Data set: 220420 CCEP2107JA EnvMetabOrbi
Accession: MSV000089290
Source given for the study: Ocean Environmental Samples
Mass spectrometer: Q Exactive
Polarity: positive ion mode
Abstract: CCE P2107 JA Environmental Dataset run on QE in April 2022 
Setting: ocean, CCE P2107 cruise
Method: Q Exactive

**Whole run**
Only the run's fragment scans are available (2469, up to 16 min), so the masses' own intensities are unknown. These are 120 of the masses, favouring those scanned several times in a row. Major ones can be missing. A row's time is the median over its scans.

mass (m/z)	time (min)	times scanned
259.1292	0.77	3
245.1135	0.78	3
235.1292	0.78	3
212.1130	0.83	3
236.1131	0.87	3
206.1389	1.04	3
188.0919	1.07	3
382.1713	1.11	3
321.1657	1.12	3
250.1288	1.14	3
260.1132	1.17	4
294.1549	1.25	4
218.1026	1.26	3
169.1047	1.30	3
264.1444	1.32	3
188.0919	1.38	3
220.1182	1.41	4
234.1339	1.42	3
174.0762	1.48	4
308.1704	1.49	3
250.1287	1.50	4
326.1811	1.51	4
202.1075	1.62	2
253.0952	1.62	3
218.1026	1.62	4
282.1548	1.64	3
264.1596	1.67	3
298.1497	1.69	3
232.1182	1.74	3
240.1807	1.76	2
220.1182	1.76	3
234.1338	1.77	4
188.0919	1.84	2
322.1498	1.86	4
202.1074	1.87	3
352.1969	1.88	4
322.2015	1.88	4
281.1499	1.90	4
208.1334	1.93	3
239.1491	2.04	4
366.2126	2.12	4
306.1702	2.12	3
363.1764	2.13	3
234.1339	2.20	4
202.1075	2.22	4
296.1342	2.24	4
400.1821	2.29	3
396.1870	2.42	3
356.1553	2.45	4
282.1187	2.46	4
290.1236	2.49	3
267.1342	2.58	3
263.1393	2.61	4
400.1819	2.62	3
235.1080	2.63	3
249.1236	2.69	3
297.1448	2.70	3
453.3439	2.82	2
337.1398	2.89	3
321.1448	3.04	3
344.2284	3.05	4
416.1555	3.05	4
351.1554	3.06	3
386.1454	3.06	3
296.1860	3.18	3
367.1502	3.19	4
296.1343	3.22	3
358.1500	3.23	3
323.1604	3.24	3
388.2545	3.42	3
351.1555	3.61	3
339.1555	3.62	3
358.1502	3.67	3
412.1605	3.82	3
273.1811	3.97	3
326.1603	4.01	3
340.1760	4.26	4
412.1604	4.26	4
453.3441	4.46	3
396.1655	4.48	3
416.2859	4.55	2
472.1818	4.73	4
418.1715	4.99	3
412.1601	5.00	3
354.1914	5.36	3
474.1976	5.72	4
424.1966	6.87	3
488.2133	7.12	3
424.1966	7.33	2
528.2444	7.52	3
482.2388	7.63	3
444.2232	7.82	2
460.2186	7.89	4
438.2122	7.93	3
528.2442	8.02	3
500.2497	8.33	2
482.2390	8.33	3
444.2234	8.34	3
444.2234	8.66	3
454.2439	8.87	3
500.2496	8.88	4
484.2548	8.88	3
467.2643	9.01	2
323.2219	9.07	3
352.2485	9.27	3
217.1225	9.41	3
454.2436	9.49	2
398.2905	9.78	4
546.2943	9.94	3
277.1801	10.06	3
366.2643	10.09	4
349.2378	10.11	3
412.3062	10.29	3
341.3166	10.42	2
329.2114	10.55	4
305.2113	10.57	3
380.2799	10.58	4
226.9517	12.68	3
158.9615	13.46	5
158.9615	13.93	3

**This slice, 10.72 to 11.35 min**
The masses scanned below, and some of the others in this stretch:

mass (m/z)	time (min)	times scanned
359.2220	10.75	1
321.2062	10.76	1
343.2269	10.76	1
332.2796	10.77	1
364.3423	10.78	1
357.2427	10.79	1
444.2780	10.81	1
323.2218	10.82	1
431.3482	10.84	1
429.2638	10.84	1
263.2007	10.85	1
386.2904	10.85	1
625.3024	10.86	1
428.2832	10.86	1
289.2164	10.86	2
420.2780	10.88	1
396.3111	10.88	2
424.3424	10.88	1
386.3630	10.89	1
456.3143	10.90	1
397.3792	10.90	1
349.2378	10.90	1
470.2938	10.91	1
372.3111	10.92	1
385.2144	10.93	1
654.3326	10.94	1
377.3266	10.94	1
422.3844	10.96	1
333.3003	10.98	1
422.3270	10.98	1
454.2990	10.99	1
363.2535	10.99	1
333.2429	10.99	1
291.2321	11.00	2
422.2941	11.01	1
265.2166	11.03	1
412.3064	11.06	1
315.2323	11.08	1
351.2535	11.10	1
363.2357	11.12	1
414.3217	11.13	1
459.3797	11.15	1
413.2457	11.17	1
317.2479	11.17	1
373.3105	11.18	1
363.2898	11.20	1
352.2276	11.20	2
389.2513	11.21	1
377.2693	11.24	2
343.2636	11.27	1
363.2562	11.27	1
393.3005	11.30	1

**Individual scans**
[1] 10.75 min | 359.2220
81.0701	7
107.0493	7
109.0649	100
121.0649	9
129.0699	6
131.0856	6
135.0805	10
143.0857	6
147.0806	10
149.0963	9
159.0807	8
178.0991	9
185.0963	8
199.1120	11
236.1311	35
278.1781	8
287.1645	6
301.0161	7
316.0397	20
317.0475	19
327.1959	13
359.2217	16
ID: Ion C22H31O4+, likely [M+H]+ of C22H30O4; structure open. (p = 0.85).
Peaks: 81.0701 C6H9+; 107.0493 C7H7O+; 109.0649 C7H9O+; 121.0649 C8H9O+; 129.0699 C10H9+; 131.0856 C10H11+; 135.0805 C9H11O+; 143.0857 C11H11+; 147.0806 C10H11O+; 149.0963 C10H13O+; 159.0807 C11H11O+; 185.0963 C13H13O+; 199.1120 C14H15O+; 287.1645 C18H23O3+; 327.1959 C21H27O3+; 359.2217 precursor

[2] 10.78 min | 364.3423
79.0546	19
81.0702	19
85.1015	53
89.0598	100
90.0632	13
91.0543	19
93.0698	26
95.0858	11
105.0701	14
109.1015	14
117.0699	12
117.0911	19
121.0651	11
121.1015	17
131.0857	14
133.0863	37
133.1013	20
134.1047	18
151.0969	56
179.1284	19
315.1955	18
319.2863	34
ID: Ion C20H46NO4+, likely [M+NH4]+ of C20H42O4; structure open. This scan alone may not settle the call. (p = 0.70).
Peaks: 79.0546 C6H7+; 81.0702 C6H9+; 85.1015 C6H13+; 91.0543 C7H7+; 93.0698 C7H9+; 95.0858 C7H11+; 105.0701 C8H9+; 109.1015 C8H13+; 117.0911 C6H13O2+; 121.1015 C9H13+; 133.1013 C10H13+; 151.0969 C6H15O4+; 179.1284 C8H19O4+

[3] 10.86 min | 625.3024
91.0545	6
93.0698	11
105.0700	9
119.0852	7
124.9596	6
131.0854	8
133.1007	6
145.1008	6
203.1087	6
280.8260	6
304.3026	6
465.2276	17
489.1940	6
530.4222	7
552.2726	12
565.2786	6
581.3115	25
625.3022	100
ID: Ion C36H41N4O6+, likely [M+H]+ of C36H40N4O6; structure open. (p = 0.90). Likely class: Tetrapyrroles and derivatives. This scan alone may not settle the call.
Peaks: 91.0545 C7H7+; 93.0698 C7H9+; 105.0700 C8H9+; 119.0852 C9H11+; 131.0854 C10H11+; 133.1007 C10H13+; 145.1008 C11H13+; 465.2276 C28H33O6+; 489.1940 C32H27NO4+•; 552.2726 C33H36N4O4+•; 581.3115 C35H41N4O4+; 625.3022 precursor
Chance of each structure for C36H40N4O6 [M+H]+: C=Cc1c(C)c2cc3nc(c(CC(=O)OC)c4nc(cc5[nH]c(cc1[nH]2)c(C)c5CC)C(C)=C4C(=O)O)C(CCC(=O)OC)C3C (20%); none of these (80%)

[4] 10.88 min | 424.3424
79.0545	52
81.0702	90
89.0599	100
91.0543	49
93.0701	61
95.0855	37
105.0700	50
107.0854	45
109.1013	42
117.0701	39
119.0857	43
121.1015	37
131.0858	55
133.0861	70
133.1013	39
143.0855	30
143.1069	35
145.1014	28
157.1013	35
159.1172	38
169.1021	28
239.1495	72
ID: Best ion formula, uncertain: C25H46NO4+. (p = 0.51).
Peaks: 79.0545 C6H7+; 81.0702 C6H9+; 91.0543 C7H7+; 93.0701 C7H9+; 95.0855 C7H11+; 105.0700 C8H9+; 107.0854 C8H11+; 109.1013 C8H13+; 117.0701 C9H9+; 119.0857 C9H11+; 121.1015 C9H13+; 131.0858 C10H11+; 133.1013 C10H13+; 143.0855 C11H11+; 143.1069 C8H15O2+; 145.1014 C11H13+; 157.1013 C12H13+; 159.1172 C12H15+; 169.1021 C13H13+

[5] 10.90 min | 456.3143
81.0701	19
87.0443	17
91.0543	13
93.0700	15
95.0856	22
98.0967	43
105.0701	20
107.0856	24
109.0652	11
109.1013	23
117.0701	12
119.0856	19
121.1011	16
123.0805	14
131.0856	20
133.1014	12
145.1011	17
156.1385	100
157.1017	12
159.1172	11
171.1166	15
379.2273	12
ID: Formula C25H45NO4S ([M+H]+), rings plus double bonds: 4. No structure assigned.
Peaks: 81.0701 C6H9+; 87.0443 C4H7O2+; 91.0543 C7H7+; 93.0700 C7H9+; 95.0856 C7H11+; 98.0967 C6H12N+; 105.0701 C8H9+; 107.0856 C8H11+; 109.0652 C7H9O+; 109.1013 C8H13+; 117.0701 C9H9+; 119.0856 C9H11+; 121.1011 C9H13+; 123.0805 C8H11O+; 131.0856 C10H11+; 133.1014 C10H13+; 145.1011 C11H13+; 156.1385 C9H18NO+; 157.1017 C12H13+; 159.1172 C12H15+; 171.1166 C13H15+

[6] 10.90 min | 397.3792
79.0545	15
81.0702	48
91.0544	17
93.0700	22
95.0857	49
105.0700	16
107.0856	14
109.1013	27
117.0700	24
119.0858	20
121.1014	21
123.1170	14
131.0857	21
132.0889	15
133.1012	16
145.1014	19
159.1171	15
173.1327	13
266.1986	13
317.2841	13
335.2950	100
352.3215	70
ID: Precursor loses C2H7N to 352.3215. By mass alone: 173.1327 C13H17+, 159.1171 C12H15+, 145.1014 C11H13+, 133.1012 C10H13+, 131.0857 C10H11+, 123.1170 C9H15+, 121.1014 C9H13+, 119.0858 C9H11+, 117.0700 C9H9+, 109.1013 C8H13+, 107.0856 C8H11+, 105.0700 C8H9+, 95.0857 C7H11+, 93.0700 C7H9+, 91.0544 C7H7+, 81.0702 C6H9+, 79.0545 C6H7+. Candidate ion formulas, none certain: C24H49N2O2+, score 0.28. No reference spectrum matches.

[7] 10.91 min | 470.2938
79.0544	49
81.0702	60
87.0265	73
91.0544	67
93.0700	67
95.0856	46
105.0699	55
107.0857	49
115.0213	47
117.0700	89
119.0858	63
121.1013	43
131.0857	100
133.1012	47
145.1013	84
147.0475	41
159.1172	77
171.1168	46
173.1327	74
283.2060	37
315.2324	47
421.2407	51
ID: Best ion formula, uncertain: C25H44NO5S+. (p = 0.80).
Peaks: 79.0544 C6H7+; 81.0702 C6H9+; 87.0265 C4H7S+; 91.0544 C7H7+; 93.0700 C7H9+; 95.0856 C7H11+; 105.0699 C8H9+; 107.0857 C8H11+; 115.0213 C5H7OS+; 117.0700 C9H9+; 119.0858 C9H11+; 121.1013 C9H13+; 131.0857 C10H11+; 133.1012 C10H13+; 145.1013 C11H13+; 147.0475 C6H11O2S+; 159.1172 C12H15+; 171.1168 C13H15+; 173.1327 C13H17+; 315.2324 C21H31O2+; 421.2407 C24H37O4S+

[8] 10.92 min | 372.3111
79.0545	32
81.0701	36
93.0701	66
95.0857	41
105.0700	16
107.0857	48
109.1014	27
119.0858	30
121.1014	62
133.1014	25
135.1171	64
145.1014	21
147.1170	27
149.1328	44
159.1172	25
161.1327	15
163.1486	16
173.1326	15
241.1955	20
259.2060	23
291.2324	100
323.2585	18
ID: Composition C21H42NO4+; not identified further. (p = 0.99). Likely class: Fatty Acyls.
Peaks: 79.0545 C6H7+; 81.0701 C6H9+; 93.0701 C7H9+; 95.0857 C7H11+; 105.0700 C8H9+; 107.0857 C8H11+; 109.1014 C8H13+; 119.0858 C9H11+; 121.1014 C9H13+; 133.1014 C10H13+; 135.1171 C10H15+; 145.1014 C11H13+; 147.1170 C11H15+; 149.1328 C11H17+; 159.1172 C12H15+; 161.1327 C12H17+; 163.1486 C12H19+; 173.1326 C13H17+; 241.1955 C18H25+; 259.2060 C18H27O+; 291.2324 C19H31O2+; 323.2585 C20H35O3+

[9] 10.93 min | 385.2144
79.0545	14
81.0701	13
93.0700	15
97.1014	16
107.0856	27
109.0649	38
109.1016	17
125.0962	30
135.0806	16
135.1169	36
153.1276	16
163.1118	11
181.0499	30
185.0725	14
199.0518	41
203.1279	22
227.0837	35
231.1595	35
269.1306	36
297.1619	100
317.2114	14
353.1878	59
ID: Precursor loses CH4O to 353.1878. By mass alone: 163.1118 C11H15O+, 153.1276 C10H17O+, 135.1169 C10H15+, 135.0806 C9H11O+, 125.0962 C8H13O+, 109.1016 C8H13+, 109.0649 C7H9O+, 107.0856 C8H11+, 97.1014 C7H13+, 93.0700 C7H9+, 81.0701 C6H9+, 79.0545 C6H7+. Candidate ion formulas, none certain: C20H34O5P+, score 0.23. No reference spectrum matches.

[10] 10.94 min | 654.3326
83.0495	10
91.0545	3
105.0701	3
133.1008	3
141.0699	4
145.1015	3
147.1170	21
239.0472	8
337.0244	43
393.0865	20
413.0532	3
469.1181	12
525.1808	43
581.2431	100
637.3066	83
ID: [M+NH4]+ of C33H50O8P2; best candidate, uncertain: CC(C)(C)c1ccc(OP2(=O)OCC3(CO2)COP(=O)(Oc2ccc(C(C)(C)C)cc2C(C)(C)C)OC3)c(C(C)(C)C)c1. (p = 0.66).
Peaks: 83.0495 C5H7O+; 147.1170 C11H15+; 239.0472 C11H12O4P+; 337.0244 C11H15O8P2+; 393.0865 C15H23O8P2+; 469.1181 C21H27O8P2+; 525.1808 C25H35O8P2+; 581.2431 C29H43O8P2+; 637.3066 C33H51O8P2+
Chance of each structure for C33H50O8P2 [M+NH4]+: CC(C)(C)c1ccc(OP2(=O)OCC3(CO2)COP(=O)(Oc2ccc(C(C)(C)C)cc2C(C)(C)C)OC3)c(C(C)(C)C)c1 (66%); none of these (34%)

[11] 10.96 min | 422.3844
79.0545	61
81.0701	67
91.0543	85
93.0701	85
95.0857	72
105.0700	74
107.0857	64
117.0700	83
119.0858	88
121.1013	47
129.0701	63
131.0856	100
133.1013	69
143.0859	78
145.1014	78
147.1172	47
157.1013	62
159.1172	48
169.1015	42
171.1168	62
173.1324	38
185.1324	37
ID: Ion C23H52NO5+, likely [M+NH4]+ of C23H48O5; structure open. This scan alone may not settle the call. (p = 0.79).
Peaks: 79.0545 C6H7+; 81.0701 C6H9+; 91.0543 C7H7+; 93.0701 C7H9+; 95.0857 C7H11+; 105.0700 C8H9+; 107.0857 C8H11+; 117.0700 C9H9+; 119.0858 C9H11+; 121.1013 C9H13+; 131.0856 C10H11+; 133.1013 C10H13+; 145.1014 C11H13+; 147.1172 C11H15+; 159.1172 C12H15+; 173.1324 C13H17+
Chance of each structure for C23H48O5 [M+NH4]+: 2-[2-[2-(2-pentadecoxyethoxy)ethoxy]ethoxy]ethanol, CCCCCCCCCCCCCCCOCCOCCOCCOCCO (38%); CC(C)CCCC(C)CCCC(C)CCOCCOCCOCCOCCO (4%); none of these (58%)

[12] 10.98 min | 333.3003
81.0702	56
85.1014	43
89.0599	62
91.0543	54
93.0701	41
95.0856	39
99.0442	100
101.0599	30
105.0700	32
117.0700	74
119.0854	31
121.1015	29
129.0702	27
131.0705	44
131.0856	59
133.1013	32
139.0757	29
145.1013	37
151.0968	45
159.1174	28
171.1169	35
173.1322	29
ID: [M+H]+ of C19H40O4; a weak lead is 2-[2-(2-tridecoxyethoxy)ethoxy]ethanol, CCCCCCCCCCCCCOCCOCCOCCO or something close to it. This scan alone may not settle the call. (p = 0.57).
Peaks: 81.0702 C6H9+; 85.1014 C6H13+; 91.0543 C7H7+; 93.0701 C7H9+; 95.0856 C7H11+; 99.0442 C5H7O2+; 101.0599 C5H9O2+; 105.0700 C8H9+; 119.0854 C9H11+; 121.1015 C9H13+; 131.0705 C6H11O3+; 133.1013 C10H13+; 151.0968 C6H15O4+

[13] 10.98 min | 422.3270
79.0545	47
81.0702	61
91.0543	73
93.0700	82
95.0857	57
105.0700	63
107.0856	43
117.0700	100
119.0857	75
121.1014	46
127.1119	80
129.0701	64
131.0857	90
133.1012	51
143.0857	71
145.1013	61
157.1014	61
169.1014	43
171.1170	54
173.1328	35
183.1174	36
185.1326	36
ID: Ion C25H44NO4+, likely [M+NH4]+ of C25H40O4; structure open. (p = 0.93).
Peaks: 79.0545 C6H7+; 81.0702 C6H9+; 91.0543 C7H7+; 93.0700 C7H9+; 95.0857 C7H11+; 105.0700 C8H9+; 107.0856 C8H11+; 117.0700 C9H9+; 119.0857 C9H11+; 121.1014 C9H13+; 127.1119 C8H15O+; 129.0701 C10H9+; 131.0857 C10H11+; 133.1012 C10H13+; 143.0857 C11H11+; 145.1013 C11H13+; 157.1014 C12H13+; 169.1014 C13H13+; 171.1170 C13H15+; 173.1328 C13H17+; 183.1174 C14H15+; 185.1326 C14H17+

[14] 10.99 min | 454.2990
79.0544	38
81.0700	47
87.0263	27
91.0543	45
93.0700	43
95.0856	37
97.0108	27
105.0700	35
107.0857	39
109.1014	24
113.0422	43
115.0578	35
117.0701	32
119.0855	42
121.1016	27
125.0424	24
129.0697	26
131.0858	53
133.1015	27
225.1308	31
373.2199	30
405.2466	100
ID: Best ion formula, uncertain: C25H44NO4S+. (p = 0.80).
Peaks: 79.0544 C6H7+; 81.0700 C6H9+; 87.0263 C4H7S+; 91.0543 C7H7+; 93.0700 C7H9+; 95.0856 C7H11+; 97.0108 C5H5S+; 105.0700 C8H9+; 107.0857 C8H11+; 109.1014 C8H13+; 113.0422 C6H9S+; 115.0578 C6H11S+; 117.0701 C9H9+; 119.0855 C9H11+; 121.1016 C9H13+; 125.0424 C7H9S+; 129.0697 C10H9+; 131.0858 C10H11+; 133.1015 C10H13+; 225.1308 C13H21OS+; 373.2199 C23H33O2S+; 405.2466 C24H37O3S+

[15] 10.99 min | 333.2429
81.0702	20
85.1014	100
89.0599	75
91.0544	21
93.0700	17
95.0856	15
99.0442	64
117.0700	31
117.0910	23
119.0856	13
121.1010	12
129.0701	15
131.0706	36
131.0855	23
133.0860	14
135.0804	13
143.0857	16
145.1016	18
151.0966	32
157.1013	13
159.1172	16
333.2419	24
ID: Composition C21H33O3+; not identified further. (p = 1.00).
Peaks: 81.0702 C6H9+; 85.1014 C6H13+; 91.0544 C7H7+; 93.0700 C7H9+; 95.0856 C7H11+; 99.0442 C5H7O2+; 117.0700 C9H9+; 117.0910 C6H13O2+; 119.0856 C9H11+; 121.1010 C9H13+; 129.0701 C10H9+; 131.0706 C6H11O3+; 131.0855 C10H11+; 135.0804 C9H11O+; 143.0857 C11H11+; 145.1016 C11H13+; 157.1013 C12H13+; 159.1172 C12H15+; 333.2419 precursor

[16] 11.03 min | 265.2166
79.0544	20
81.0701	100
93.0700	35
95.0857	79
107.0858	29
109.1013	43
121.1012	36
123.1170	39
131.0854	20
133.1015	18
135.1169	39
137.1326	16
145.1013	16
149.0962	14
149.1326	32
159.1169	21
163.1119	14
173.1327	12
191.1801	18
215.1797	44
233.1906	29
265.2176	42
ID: Composition C17H29O2+; not identified further. (p = 1.00).
Peaks: 79.0544 C6H7+; 81.0701 C6H9+; 93.0700 C7H9+; 95.0857 C7H11+; 107.0858 C8H11+; 109.1013 C8H13+; 121.1012 C9H13+; 123.1170 C9H15+; 131.0854 C10H11+; 133.1015 C10H13+; 135.1169 C10H15+; 137.1326 C10H17+; 145.1013 C11H13+; 149.0962 C10H13O+; 149.1326 C11H17+; 163.1119 C11H15O+; 191.1801 C14H23+; 215.1797 C16H23+; 233.1906 C16H25O+; 265.2176 precursor

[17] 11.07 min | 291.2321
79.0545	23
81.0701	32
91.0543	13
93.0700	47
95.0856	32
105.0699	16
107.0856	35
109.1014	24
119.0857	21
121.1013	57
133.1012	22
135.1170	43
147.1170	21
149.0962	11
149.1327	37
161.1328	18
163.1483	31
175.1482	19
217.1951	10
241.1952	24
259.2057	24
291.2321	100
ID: Composition C19H31O2+; not identified further. (p = 1.00).
Peaks: 79.0545 C6H7+; 81.0701 C6H9+; 91.0543 C7H7+; 93.0700 C7H9+; 95.0856 C7H11+; 105.0699 C8H9+; 107.0856 C8H11+; 109.1014 C8H13+; 119.0857 C9H11+; 121.1013 C9H13+; 133.1012 C10H13+; 135.1170 C10H15+; 147.1170 C11H15+; 149.0962 C10H13O+; 149.1327 C11H17+; 161.1328 C12H17+; 163.1483 C12H19+; 175.1482 C13H19+; 217.1951 C16H25+; 241.1952 C18H25+; 259.2057 C18H27O+; 291.2321 precursor

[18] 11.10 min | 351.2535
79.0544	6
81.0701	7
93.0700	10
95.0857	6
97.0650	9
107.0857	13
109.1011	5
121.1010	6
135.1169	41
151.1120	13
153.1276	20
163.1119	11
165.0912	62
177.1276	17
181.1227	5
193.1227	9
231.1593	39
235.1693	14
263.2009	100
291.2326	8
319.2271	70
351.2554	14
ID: Ion C21H35O4+, likely [M+H]+ of C21H34O4; structure open. (p = 0.90).
Peaks: 79.0544 C6H7+; 81.0701 C6H9+; 93.0700 C7H9+; 95.0857 C7H11+; 97.0650 C6H9O+; 107.0857 C8H11+; 109.1011 C8H13+; 121.1010 C9H13+; 135.1169 C10H15+; 151.1120 C10H15O+; 153.1276 C10H17O+; 163.1119 C11H15O+; 165.0912 C10H13O2+; 177.1276 C12H17O+; 181.1227 C11H17O2+; 193.1227 C12H17O2+; 231.1593 C12H23O4+; 235.1693 C15H23O2+; 263.2009 C17H27O2+; 291.2326 C19H31O2+; 319.2271 C20H31O3+; 351.2554 precursor

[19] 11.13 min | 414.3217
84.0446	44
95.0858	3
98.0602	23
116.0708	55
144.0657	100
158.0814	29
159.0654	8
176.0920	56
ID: Composition C23H44NO5+; not identified further. (p = 1.00).
Peaks: 84.0446 C4H6NO+; 98.0602 C5H8NO+; 116.0708 C5H10NO2+; 144.0657 C6H10NO3+; 158.0814 C7H12NO3+; 159.0654 C7H11O4+; 176.0920 C7H14NO4+

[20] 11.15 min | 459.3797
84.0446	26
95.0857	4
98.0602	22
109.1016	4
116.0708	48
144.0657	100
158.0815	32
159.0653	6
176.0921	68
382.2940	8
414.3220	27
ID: Ion C25H51N2O5+, likely [M+NH4]+ of C25H47NO5; structure open. (p = 0.95).
Peaks: 84.0446 C4H6NO+; 98.0602 C5H8NO+; 116.0708 C5H10NO2+; 144.0657 C6H10NO3+; 158.0815 C7H12NO3+; 159.0653 C7H11O4+; 176.0921 C7H14NO4+; 414.3220 C23H44NO5+

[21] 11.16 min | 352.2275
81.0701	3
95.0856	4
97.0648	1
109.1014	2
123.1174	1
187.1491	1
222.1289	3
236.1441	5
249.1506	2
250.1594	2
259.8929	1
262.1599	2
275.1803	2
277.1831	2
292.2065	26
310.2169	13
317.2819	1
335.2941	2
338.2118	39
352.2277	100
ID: Ion C23H30NO2+, likely [M+H]+ of C23H29NO2; structure open. (p = 0.76).
Peaks: 81.0701 C6H9+; 95.0856 C7H11+; 109.1014 C8H13+; 222.1289 C16H16N+; 236.1441 C17H18N+; 250.1594 C18H20N+; 275.1803 C21H23+; 292.2065 C21H26N+; 310.2169 C21H28NO+; 338.2118 C22H28NO2+; 352.2277 precursor

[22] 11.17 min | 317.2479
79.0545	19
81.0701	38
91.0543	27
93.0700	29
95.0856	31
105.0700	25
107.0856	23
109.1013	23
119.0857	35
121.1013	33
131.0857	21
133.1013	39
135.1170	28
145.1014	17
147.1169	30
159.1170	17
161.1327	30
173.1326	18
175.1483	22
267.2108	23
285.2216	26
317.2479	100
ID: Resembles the [M+H]+ spectrum of FA 20:5 (m/z 303.2319); the precursor differs by +CH2. That gives C21H32O2 ([M+H]+). Probably one more CH2 (methylated form or homolog); the site is not known. The formula is firmer than the structure.
Peaks: 79.0545 C6H7+; 81.0701 C6H9+; 91.0543 C7H7+; 93.0700 C7H9+; 95.0856 C7H11+; 105.0700 C8H9+; 107.0856 C8H11+; 109.1013 C8H13+; 119.0857 C9H11+; 121.1013 C9H13+; 131.0857 C10H11+; 133.1013 C10H13+; 135.1170 C10H15+; 145.1014 C11H13+; 147.1169 C11H15+; 159.1170 C12H15+; 161.1327 C12H17+; 173.1326 C13H17+; 175.1483 C13H19+; 267.2108 C20H27+; 285.2216 C20H29O+; 317.2479 precursor

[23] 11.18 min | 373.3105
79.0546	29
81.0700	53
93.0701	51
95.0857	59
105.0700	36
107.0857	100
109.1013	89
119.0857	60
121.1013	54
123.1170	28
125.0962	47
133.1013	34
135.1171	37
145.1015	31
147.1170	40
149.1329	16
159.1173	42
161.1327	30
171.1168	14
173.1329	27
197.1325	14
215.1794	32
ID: Composition C25H41O2+; not identified further. (p = 1.00).
Peaks: 79.0546 C6H7+; 81.0700 C6H9+; 93.0701 C7H9+; 95.0857 C7H11+; 105.0700 C8H9+; 107.0857 C8H11+; 109.1013 C8H13+; 119.0857 C9H11+; 121.1013 C9H13+; 123.1170 C9H15+; 125.0962 C8H13O+; 133.1013 C10H13+; 135.1171 C10H15+; 145.1015 C11H13+; 147.1170 C11H15+; 149.1329 C11H17+; 159.1173 C12H15+; 161.1327 C12H17+; 171.1168 C13H15+; 173.1329 C13H17+; 197.1325 C15H17+; 215.1794 C16H23+

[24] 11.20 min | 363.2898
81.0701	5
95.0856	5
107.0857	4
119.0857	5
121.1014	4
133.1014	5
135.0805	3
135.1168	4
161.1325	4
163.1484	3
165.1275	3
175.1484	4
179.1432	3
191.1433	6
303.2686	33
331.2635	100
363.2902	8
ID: Composition C23H39O3+; not identified further. (p = 1.00).
Peaks: 81.0701 C6H9+; 95.0856 C7H11+; 107.0857 C8H11+; 119.0857 C9H11+; 133.1014 C10H13+; 191.1433 C13H19O+; 303.2686 C21H35O+; 331.2635 C22H35O2+; 363.2902 precursor

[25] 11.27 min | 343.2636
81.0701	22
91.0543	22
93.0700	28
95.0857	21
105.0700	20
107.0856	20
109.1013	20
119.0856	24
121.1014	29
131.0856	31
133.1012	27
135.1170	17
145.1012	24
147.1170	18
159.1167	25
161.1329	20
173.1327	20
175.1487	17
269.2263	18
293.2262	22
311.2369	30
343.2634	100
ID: Composition C23H35O2+; not identified further. (p = 1.00). Likely class: Fatty Acyls.
Peaks: 81.0701 C6H9+; 91.0543 C7H7+; 93.0700 C7H9+; 95.0857 C7H11+; 105.0700 C8H9+; 107.0856 C8H11+; 109.1013 C8H13+; 119.0856 C9H11+; 121.1014 C9H13+; 131.0856 C10H11+; 133.1012 C10H13+; 135.1170 C10H15+; 145.1012 C11H13+; 147.1170 C11H15+; 159.1167 C12H15+; 161.1329 C12H17+; 173.1327 C13H17+; 175.1487 C13H19+; 269.2263 C20H29+; 293.2262 C22H29+; 311.2369 C22H31O+; 343.2634 precursor

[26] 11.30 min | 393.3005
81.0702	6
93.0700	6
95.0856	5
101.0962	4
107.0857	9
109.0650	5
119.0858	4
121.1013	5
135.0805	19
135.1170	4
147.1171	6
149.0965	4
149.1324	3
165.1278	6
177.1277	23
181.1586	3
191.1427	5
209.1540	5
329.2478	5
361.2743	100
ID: Composition C24H41O4+; not identified further. (p = 0.99).
Peaks: 81.0702 C6H9+; 93.0700 C7H9+; 95.0856 C7H11+; 107.0857 C8H11+; 109.0650 C7H9O+; 119.0858 C9H11+; 121.1013 C9H13+; 135.0805 C9H11O+; 135.1170 C10H15+; 147.1171 C11H15+; 165.1278 C11H17O+; 177.1277 C12H17O+; 191.1427 C13H19O+; 209.1540 C13H21O2+; 329.2478 C22H33O2+; 361.2743 C23H37O3+

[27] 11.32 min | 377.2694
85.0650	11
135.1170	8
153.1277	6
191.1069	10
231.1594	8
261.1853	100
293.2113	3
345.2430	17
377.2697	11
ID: Composition C23H37O4+; not identified further. (p = 0.99).
Peaks: 85.0650 C5H9O+; 135.1170 C10H15+; 153.1277 C10H17O+; 191.1069 C12H15O2+; 231.1594 C12H23O4+; 261.1853 C17H25O2+; 345.2430 C22H33O3+; 377.2697 precursor

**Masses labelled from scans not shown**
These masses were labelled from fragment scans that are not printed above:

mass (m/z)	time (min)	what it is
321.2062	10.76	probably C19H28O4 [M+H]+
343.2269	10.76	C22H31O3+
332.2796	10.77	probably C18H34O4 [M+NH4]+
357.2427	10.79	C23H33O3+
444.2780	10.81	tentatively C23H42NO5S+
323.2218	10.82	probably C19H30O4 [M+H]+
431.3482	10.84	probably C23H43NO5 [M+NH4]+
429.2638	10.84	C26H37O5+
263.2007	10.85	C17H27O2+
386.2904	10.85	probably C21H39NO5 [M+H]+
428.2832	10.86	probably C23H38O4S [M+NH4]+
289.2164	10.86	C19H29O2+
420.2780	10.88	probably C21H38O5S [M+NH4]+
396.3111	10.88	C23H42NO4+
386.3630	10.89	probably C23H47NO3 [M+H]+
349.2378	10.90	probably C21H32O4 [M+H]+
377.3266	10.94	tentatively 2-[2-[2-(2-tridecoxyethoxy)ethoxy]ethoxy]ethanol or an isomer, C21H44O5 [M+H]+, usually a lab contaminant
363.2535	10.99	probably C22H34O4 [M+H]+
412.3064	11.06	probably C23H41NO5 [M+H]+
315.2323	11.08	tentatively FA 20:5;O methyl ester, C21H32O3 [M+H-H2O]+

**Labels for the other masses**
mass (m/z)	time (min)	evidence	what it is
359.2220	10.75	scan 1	probably C22H30O4 [M+H]+
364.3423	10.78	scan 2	probably C20H42O4 [M+NH4]+
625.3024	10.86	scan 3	probably C36H40N4O6 [M+H]+
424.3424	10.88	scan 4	tentatively C25H46NO4+
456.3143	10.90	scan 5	probably C25H45NO4S [M+H]+
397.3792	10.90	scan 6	unknown
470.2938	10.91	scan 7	tentatively C25H44NO5S+
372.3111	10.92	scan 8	C21H42NO4+
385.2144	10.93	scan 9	unknown
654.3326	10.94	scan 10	tentatively CC(C)(C)c1ccc(OP2(=O)OCC3(CO2)COP(=O)(Oc2ccc(C(C)(C)C)cc2C(C)(C)C)OC3)c(C(C)(C)C)c1, C33H50O8P2 [M+NH4]+, usually a lab contaminant
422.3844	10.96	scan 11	probably C23H48O5 [M+NH4]+
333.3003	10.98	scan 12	tentatively 2-[2-(2-tridecoxyethoxy)ethoxy]ethanol or an isomer, C19H40O4 [M+H]+, usually a lab contaminant
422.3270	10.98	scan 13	probably C25H40O4 [M+NH4]+
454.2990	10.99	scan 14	tentatively C25H44NO4S+
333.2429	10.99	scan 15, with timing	probably [M+H]+ of the molecule that gives 315.2323 (tentatively FA 20:5;O methyl ester)
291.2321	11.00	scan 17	C19H31O2+
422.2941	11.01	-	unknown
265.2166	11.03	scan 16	C17H29O2+
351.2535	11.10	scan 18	probably C21H34O4 [M+H]+
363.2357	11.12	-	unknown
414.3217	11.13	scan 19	C23H44NO5+
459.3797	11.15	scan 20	probably C25H47NO5 [M+NH4]+
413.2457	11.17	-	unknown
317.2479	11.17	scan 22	probably C21H32O2 [M+H]+
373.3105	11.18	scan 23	C25H41O2+
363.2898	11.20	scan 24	C23H39O3+
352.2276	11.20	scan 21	probably C23H29NO2 [M+H]+
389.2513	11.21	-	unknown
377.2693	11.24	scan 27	C23H37O4+
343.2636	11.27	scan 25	C23H35O2+
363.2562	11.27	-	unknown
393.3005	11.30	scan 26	C24H41O4+

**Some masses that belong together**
- At 11.08 min, 2 masses probably come from one molecule, tentatively FA 20:5;O methyl ester (C21H32O3): 315.2323 [M+H-H2O]+ and 333.2429 [M+H]+.